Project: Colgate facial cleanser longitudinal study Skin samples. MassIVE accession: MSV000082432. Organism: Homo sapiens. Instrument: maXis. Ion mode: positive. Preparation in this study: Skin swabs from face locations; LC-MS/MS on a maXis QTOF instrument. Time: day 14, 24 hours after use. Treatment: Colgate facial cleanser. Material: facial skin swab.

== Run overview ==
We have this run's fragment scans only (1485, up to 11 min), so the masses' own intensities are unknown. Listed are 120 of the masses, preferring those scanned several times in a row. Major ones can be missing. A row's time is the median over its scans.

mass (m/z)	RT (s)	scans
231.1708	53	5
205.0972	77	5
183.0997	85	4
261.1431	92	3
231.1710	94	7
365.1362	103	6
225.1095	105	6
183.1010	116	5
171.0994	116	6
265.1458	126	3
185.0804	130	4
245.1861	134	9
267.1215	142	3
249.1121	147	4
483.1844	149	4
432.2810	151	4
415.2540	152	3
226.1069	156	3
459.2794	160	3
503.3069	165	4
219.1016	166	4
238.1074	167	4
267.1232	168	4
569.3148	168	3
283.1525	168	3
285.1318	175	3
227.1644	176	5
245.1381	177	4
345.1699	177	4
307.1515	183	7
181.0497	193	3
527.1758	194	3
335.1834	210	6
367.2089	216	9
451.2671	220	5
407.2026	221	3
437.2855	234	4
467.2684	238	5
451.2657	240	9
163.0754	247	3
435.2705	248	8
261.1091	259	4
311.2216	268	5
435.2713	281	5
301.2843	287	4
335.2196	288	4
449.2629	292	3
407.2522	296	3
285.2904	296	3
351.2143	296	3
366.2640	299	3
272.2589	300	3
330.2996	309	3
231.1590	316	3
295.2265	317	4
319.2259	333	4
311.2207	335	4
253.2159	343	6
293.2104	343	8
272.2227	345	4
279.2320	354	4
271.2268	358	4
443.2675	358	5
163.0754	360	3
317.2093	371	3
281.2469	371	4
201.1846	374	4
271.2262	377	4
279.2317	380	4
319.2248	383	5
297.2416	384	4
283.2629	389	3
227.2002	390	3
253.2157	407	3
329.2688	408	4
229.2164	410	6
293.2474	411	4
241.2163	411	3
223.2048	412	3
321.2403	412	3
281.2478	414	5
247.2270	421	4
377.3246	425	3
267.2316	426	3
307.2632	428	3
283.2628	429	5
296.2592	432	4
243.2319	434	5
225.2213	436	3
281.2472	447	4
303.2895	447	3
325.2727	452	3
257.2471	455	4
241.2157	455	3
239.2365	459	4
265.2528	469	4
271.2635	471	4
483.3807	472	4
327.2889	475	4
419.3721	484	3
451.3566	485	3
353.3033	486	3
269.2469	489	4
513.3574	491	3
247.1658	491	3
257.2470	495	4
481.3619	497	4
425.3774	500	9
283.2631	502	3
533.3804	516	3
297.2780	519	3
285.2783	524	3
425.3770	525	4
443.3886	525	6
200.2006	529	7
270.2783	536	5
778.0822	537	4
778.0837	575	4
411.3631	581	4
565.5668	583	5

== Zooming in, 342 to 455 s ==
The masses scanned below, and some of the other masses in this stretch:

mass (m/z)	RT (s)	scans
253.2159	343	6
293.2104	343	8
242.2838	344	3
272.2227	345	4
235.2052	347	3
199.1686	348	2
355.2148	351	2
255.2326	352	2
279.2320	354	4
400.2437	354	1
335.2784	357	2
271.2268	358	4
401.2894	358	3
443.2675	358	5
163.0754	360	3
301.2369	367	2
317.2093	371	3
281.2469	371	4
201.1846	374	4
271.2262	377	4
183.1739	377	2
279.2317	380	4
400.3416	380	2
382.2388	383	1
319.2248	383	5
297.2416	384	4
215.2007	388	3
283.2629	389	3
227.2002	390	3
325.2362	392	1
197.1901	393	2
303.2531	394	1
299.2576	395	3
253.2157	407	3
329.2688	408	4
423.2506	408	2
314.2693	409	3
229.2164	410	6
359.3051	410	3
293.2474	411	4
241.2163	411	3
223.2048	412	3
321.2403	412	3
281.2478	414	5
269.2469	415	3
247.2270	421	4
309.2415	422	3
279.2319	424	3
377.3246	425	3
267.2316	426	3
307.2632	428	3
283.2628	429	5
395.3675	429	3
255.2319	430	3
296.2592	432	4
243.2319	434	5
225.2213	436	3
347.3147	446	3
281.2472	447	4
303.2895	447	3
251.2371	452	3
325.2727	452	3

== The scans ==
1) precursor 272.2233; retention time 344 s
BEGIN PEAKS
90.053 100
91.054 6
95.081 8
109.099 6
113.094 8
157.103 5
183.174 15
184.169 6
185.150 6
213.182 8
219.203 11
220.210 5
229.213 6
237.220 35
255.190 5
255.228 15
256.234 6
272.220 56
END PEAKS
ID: Tentative composition C15H30NO3+. Much of the strong signal is not assigned to this ion.

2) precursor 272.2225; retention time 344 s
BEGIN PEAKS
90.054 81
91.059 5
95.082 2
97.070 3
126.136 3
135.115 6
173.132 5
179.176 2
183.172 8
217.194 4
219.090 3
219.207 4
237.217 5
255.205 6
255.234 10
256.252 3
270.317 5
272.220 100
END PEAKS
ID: [M+H]+ of C15H29NO3; a weak lead is N-Dodecanoyl-N-methylglycine, CCCCCCCCCCCC(=O)N(C)CC(=O)O or something close to it. Estimated probability 0.50. Class: Carboxylic acids and derivatives. A better scan would help confirm this.
Peak formulas, by exact mass: m/z 90.054 C3H8NO2+; m/z 173.132 C13H17+; m/z 272.220 C15H30NO3+ precursor
Structure candidates for C15H29NO3 [M+H]+, most likely first: N-Dodecanoyl-N-methylglycine, CCCCCCCCCCCC(=O)N(C)CC(=O)O, p=0.47; other, p=0.53

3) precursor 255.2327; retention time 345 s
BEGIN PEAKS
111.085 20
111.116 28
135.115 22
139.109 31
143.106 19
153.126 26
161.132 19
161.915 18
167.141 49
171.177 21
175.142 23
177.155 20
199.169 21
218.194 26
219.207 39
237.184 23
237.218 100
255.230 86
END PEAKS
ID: Tentative composition C16H31O2+. Much of the strong signal is not assigned to this ion.

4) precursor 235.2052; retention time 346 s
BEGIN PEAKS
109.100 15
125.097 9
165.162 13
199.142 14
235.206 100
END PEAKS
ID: Composition C16H27O+; not identified further. A better scan would help confirm this.

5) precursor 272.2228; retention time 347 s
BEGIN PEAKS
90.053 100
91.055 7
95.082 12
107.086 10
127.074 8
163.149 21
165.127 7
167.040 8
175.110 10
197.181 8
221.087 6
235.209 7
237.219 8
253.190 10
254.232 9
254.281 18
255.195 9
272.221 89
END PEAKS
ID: Tentative composition C15H30NO3+. Much of the strong signal is not assigned to this ion.

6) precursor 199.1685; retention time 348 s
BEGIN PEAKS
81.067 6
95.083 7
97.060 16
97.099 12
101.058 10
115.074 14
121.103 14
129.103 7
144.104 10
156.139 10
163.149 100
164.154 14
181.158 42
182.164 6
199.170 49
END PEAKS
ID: Likely formula C12H22O2 ([M+H]+, ion C12H23O2+). Estimated probability 0.90. Class: Lactones.
Peak formulas, by exact mass: m/z 115.074 C6H11O2+; m/z 163.149 C12H19+; m/z 181.158 C12H21O+; m/z 199.170 C12H23O2+ precursor
Structure candidates for C12H22O2 [M+H]+, most likely first: 5-Dodecanolide, CCCCCCCC1CCCC(=O)O1, p=0.27; 8-pentyloxocan-2-one, CCCCCC1CCCCCC(=O)O1, p=0.13; gamma-Dodecalactone, CCCCCCCCC1CCC(=O)O1, p=0.08; 6-hexyl-4-methyloxan-2-one, CCCCCCC1CC(C)CC(=O)O1, p=0.05; 4-nonyloxetan-2-one, CCCCCCCCCC1CC(=O)O1, p=0.03; other, p=0.44

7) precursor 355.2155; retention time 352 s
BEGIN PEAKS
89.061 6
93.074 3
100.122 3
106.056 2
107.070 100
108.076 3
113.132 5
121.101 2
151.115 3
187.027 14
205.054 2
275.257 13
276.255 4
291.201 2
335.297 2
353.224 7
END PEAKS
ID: Likely 2-(2-dodecoxyethoxy)ethyl hydrogen sulfate, CCCCCCCCCCCCOCCOCCOS(=O)(=O)O or a close isomer (C16H34O6S, [M+H]+). Estimated probability 0.73. Class: Organic sulfuric acids and derivatives.
Peak formulas, by exact mass: m/z 107.070 C4H11O3+; m/z 113.132 C8H17+; m/z 187.027 C4H11O6S+; m/z 275.257 C16H35O3+

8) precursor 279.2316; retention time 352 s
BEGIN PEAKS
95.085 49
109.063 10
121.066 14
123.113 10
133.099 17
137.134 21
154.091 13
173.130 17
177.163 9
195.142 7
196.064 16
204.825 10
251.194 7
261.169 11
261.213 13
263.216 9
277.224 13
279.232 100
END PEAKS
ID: Tentative composition C18H31O2+.

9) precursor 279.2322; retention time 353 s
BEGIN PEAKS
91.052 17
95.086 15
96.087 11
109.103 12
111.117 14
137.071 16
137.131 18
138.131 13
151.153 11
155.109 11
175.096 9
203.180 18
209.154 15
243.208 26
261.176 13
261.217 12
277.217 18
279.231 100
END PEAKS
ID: Tentative composition C18H31O2+.

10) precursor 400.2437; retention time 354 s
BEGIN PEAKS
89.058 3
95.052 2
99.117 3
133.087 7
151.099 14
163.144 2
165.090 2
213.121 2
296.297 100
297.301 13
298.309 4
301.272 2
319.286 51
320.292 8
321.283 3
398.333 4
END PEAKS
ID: Tentative composition C18H39O7S+. What was isolated is the M+1 isotope of that ion.

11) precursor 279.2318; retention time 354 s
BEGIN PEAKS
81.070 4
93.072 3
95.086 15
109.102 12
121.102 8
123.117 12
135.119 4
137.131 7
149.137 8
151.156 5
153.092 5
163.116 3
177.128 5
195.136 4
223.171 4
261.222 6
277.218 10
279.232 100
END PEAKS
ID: Composition C18H31O2+; not identified further.

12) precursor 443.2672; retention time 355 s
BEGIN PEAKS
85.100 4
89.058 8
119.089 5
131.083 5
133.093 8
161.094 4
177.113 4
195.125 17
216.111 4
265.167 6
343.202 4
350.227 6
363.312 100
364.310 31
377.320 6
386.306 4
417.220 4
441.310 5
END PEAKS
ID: Tentative composition C20H43O8S+. A better scan would help confirm this. Estimated probability 0.71.
Peak formulas, by exact mass: m/z 119.089 C6H15S+; m/z 363.312 C20H43O5+
Structure candidates for C20H42O8S [M+H]+, most likely first: CCCCCCCCCCCCOCCOCCOCCOCCOS(=O)(=O)O, p=0.24; CCCCCCCCCCOCCOCCOCCOCCCCOS(=O)(=O)O, p=0.04; other, p=0.72

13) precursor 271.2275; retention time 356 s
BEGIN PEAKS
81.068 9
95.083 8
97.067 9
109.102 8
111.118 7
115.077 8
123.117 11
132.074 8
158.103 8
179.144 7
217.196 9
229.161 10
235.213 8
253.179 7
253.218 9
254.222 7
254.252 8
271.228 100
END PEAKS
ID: Composition C16H31O3+; not identified further. A better scan would help confirm this.

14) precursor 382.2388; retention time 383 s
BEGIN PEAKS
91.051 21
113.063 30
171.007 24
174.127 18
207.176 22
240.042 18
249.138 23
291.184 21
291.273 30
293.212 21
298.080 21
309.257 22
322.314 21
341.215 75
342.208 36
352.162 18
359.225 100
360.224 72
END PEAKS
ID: Fragments with one fitting formula: 174.127 C12H16N+.

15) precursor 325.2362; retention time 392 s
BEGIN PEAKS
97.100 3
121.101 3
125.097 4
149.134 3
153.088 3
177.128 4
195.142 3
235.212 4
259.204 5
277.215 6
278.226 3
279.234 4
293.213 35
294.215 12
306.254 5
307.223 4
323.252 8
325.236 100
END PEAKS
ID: Composition C19H33O4+; not identified further. A better scan would help confirm this. Estimated probability 0.95.
Peak formulas, by exact mass: m/z 97.100 C7H13+; m/z 121.101 C9H13+; m/z 177.128 C12H17O+; m/z 259.204 C18H27O+; m/z 277.215 C18H29O2+; m/z 293.213 C18H29O3+; m/z 325.236 C19H33O4+ precursor

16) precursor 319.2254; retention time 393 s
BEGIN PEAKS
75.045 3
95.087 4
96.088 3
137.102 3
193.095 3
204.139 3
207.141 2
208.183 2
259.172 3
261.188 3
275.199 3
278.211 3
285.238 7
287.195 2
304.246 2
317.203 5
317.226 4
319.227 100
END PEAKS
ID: Tentative composition C20H31O3+. A better scan would help confirm this.

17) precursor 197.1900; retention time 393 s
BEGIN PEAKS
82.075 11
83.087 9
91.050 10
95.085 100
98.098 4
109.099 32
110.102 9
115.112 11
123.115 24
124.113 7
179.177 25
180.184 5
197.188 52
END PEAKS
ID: Likely formula C13H24O ([M+H]+, ion C13H25O+). A better scan would help confirm this. Estimated probability 0.82.
Peak formulas, by exact mass: m/z 83.087 C6H11+; m/z 95.085 C7H11+; m/z 115.112 C7H15O+; m/z 197.188 C13H25O+ precursor
Structure candidates for C13H24O [M+H]+, most likely first: 4-(2,6,6-Trimethyl-1-cyclohexenyl)-2-butanol, CC1=C(CCC(C)O)C(C)(C)CCC1, p=0.19; trideca-4,7-dien-2-ol, CCCCCC=CCC=CCC(C)O, p=0.07; 5,5,8a-trimethyl-2,3,4,6,7,8-hexahydro-1H-naphthalen-4a-ol, CC1(C)CCCC2(C)CCCCC12O, p=0.07; other, p=0.67

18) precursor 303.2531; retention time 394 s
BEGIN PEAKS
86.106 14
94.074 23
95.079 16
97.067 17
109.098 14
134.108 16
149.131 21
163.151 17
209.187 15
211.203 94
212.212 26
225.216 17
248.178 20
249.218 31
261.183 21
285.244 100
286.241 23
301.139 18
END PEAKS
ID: Tentatively the lipid MG 14:0 (C17H34O4, [M+H]+). Much of the strong signal is not assigned to this ion.

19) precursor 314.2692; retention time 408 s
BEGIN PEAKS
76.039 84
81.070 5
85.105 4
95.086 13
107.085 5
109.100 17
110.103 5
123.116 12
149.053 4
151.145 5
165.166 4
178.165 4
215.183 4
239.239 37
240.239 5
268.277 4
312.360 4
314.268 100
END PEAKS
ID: C18H35NO3, [M+H]+: N-palmitoylglycine or an isomer (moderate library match). CCCCCCCCCCCCCCCC(=O)NCC(=O)O The spectrum does not place double bonds or branches.
Peak formulas, by exact mass: m/z 76.039 C2H6NO2+; m/z 81.070 C6H9+; m/z 95.086 C7H11+; m/z 109.100 C8H13+; m/z 123.116 C9H15+; m/z 239.239 C16H31O+; m/z 314.268 C18H36NO3+ precursor

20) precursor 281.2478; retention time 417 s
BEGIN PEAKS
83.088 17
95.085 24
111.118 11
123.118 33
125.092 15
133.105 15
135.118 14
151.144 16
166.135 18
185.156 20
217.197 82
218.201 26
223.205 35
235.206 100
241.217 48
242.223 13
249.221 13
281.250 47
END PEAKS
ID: Composition C18H33O2+; not identified further. Estimated probability 1.00. Class: Fatty Acyls.
Peak formulas, by exact mass: m/z 95.085 C7H11+; m/z 111.118 C8H15+; m/z 123.118 C9H15+; m/z 135.118 C10H15+; m/z 223.205 C15H27O+; m/z 235.206 C16H27O+; m/z 241.217 C15H29O2+; m/z 249.221 C17H29O+; m/z 281.250 C18H33O2+ precursor

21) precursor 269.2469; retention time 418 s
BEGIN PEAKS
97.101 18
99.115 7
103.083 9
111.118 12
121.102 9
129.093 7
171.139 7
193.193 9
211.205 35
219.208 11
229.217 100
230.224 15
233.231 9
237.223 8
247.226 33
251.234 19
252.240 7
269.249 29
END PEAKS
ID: Composition C17H33O2+; not identified further. Estimated probability 0.99. Class: Fatty Acyls.
Peak formulas, by exact mass: m/z 97.101 C7H13+; m/z 111.118 C8H15+; m/z 121.102 C9H13+; m/z 171.139 C10H19O2+; m/z 193.193 C14H25+; m/z 211.205 C14H27O+; m/z 229.217 C14H29O2+; m/z 237.223 C16H29O+; m/z 269.249 C17H33O2+ precursor

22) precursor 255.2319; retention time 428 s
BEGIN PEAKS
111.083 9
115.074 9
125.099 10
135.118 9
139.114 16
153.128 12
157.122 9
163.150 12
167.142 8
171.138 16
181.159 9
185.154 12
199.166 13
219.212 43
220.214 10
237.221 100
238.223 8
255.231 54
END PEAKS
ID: Composition C16H31O2+; not identified further. Estimated probability 1.00.
Peak formulas, by exact mass: m/z 115.074 C6H11O2+; m/z 135.118 C10H15+; m/z 153.128 C10H17O+; m/z 157.122 C9H17O2+; m/z 167.142 C11H19O+; m/z 171.138 C10H19O2+; m/z 181.159 C12H21O+; m/z 185.154 C11H21O2+; m/z 219.212 C16H27+; m/z 237.221 C16H29O+; m/z 255.231 C16H31O2+ precursor

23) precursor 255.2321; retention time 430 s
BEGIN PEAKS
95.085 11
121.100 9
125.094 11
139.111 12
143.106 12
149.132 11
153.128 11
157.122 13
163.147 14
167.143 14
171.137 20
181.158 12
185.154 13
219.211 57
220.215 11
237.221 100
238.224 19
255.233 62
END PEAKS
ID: Composition C16H31O2+; not identified further. Estimated probability 1.00.
Peak formulas, by exact mass: m/z 95.085 C7H11+; m/z 139.111 C9H15O+; m/z 143.106 C8H15O2+; m/z 153.128 C10H17O+; m/z 157.122 C9H17O2+; m/z 167.143 C11H19O+; m/z 171.137 C10H19O2+; m/z 181.158 C12H21O+; m/z 185.154 C11H21O2+; m/z 219.211 C16H27+; m/z 237.221 C16H29O+; m/z 255.233 C16H31O2+ precursor

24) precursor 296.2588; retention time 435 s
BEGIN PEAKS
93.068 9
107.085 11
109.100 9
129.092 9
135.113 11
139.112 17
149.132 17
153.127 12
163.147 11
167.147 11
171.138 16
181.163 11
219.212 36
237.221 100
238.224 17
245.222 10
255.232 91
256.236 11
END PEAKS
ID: Composition C18H34NO2+; not identified further. This ion alone may not settle the call. Estimated probability 0.91.
Peak formulas, by exact mass: m/z 107.085 C8H11+; m/z 129.092 C7H13O2+; m/z 139.112 C9H15O+; m/z 149.132 C11H17+; m/z 153.127 C10H17O+; m/z 163.147 C12H19+; m/z 171.138 C10H19O2+; m/z 219.212 C16H27+; m/z 237.221 C16H29O+; m/z 255.232 C16H31O2+

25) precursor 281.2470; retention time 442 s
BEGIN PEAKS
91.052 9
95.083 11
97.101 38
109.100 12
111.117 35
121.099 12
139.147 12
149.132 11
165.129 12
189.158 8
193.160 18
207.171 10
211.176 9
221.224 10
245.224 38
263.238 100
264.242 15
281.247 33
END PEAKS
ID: Composition C18H33O2+; not identified further. Estimated probability 1.00.
Peak formulas, by exact mass: m/z 97.101 C7H13+; m/z 109.100 C8H13+; m/z 111.117 C8H15+; m/z 139.147 C10H19+; m/z 149.132 C11H17+; m/z 193.160 C13H21O+; m/z 221.224 C16H29+; m/z 263.238 C18H31O+; m/z 281.247 C18H33O2+ precursor

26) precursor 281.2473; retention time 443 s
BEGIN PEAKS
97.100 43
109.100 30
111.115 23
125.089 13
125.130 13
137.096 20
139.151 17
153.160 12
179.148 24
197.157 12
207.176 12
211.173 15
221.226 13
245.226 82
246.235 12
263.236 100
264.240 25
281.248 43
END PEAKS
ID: Composition C18H33O2+; not identified further. Estimated probability 1.00.
Peak formulas, by exact mass: m/z 97.100 C7H13+; m/z 109.100 C8H13+; m/z 137.096 C9H13O+; m/z 221.226 C16H29+; m/z 245.226 C18H29+; m/z 263.236 C18H31O+; m/z 281.248 C18H33O2+ precursor

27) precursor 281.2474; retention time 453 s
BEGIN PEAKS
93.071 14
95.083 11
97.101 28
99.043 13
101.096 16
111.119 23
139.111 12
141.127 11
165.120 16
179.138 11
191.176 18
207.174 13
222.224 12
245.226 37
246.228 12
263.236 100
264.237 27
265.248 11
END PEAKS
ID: Composition C18H33O2+; not identified further. Estimated probability 1.00.
Peak formulas, by exact mass: m/z 97.101 C7H13+; m/z 99.043 C5H7O2+; m/z 101.096 C6H13O+; m/z 139.111 C9H15O+; m/z 141.127 C9H17O+; m/z 207.174 C14H23O+; m/z 245.226 C18H29+; m/z 263.236 C18H31O+

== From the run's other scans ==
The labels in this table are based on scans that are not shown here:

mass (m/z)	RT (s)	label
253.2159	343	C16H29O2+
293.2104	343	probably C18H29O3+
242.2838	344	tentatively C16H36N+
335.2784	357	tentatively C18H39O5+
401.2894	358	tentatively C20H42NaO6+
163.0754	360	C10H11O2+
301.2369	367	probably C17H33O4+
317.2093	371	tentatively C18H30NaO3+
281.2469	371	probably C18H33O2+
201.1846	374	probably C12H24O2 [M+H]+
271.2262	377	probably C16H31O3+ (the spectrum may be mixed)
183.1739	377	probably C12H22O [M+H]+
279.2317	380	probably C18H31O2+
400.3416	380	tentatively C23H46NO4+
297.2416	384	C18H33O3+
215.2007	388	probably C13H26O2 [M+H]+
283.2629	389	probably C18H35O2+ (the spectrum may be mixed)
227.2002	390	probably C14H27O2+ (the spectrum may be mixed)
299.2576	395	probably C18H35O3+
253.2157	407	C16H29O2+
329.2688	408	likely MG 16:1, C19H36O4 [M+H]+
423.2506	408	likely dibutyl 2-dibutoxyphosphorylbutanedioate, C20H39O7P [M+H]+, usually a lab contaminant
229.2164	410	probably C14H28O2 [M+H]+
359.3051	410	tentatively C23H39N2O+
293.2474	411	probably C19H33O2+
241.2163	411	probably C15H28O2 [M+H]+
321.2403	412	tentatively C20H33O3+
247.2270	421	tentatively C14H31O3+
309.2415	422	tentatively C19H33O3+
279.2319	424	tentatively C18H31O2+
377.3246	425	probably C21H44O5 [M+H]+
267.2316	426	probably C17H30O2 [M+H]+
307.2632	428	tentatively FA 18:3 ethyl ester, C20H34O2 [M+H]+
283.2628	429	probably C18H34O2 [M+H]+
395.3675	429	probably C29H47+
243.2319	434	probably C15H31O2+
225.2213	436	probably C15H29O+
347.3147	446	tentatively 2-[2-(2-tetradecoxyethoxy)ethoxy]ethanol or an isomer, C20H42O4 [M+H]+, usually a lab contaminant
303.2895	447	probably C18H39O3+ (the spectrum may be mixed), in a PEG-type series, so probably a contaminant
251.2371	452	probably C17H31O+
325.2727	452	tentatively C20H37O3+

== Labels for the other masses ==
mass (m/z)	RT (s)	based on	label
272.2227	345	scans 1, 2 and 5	tentatively N-Dodecanoyl-N-methylglycine or an isomer, C15H29NO3 [M+H]+, usually a lab contaminant
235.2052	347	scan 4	probably C16H27O+
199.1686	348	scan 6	probably C12H22O2 [M+H]+
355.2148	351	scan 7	likely 2-(2-dodecoxyethoxy)ethyl hydrogen sulfate or an isomer, C16H34O6S [M+H]+, usually a lab contaminant
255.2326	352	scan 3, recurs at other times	tentatively C16H31O2+ (the spectrum may be mixed) (perhaps background, or a peak's tail)
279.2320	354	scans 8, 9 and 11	tentatively C18H31O2+
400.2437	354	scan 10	perhaps an isotope peak of C18H39O7S+
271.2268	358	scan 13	probably C16H31O3+
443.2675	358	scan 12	tentatively C20H43O8S+
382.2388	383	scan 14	unassigned
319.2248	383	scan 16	tentatively C20H31O3+
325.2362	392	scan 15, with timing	probably C19H33O4+, though it may just be [M+Na]+ of the molecule that gives 303.2531 (tentatively MG 14:0)
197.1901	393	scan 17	probably C13H24O [M+H]+
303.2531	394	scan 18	tentatively MG 14:0, C17H34O4 [M+H]+ (the spectrum may be mixed)
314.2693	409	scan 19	tentatively N-palmitoylglycine or an isomer, C18H35NO3 [M+H]+
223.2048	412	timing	probably [M+H-H2O]+ of the molecule that gives 241.2163 (C15H28O2)
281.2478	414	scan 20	C18H33O2+
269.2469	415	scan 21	C17H33O2+
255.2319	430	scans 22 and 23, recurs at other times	C16H31O2+ (perhaps background, or a peak's tail)
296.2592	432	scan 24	probably C18H34NO2+
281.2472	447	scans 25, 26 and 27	C18H33O2+

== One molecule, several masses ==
- At 411 s, 2 masses probably come from one molecule, C15H28O2: 241.2163 [M+H]+ and 223.2048 [M+H-H2O]+.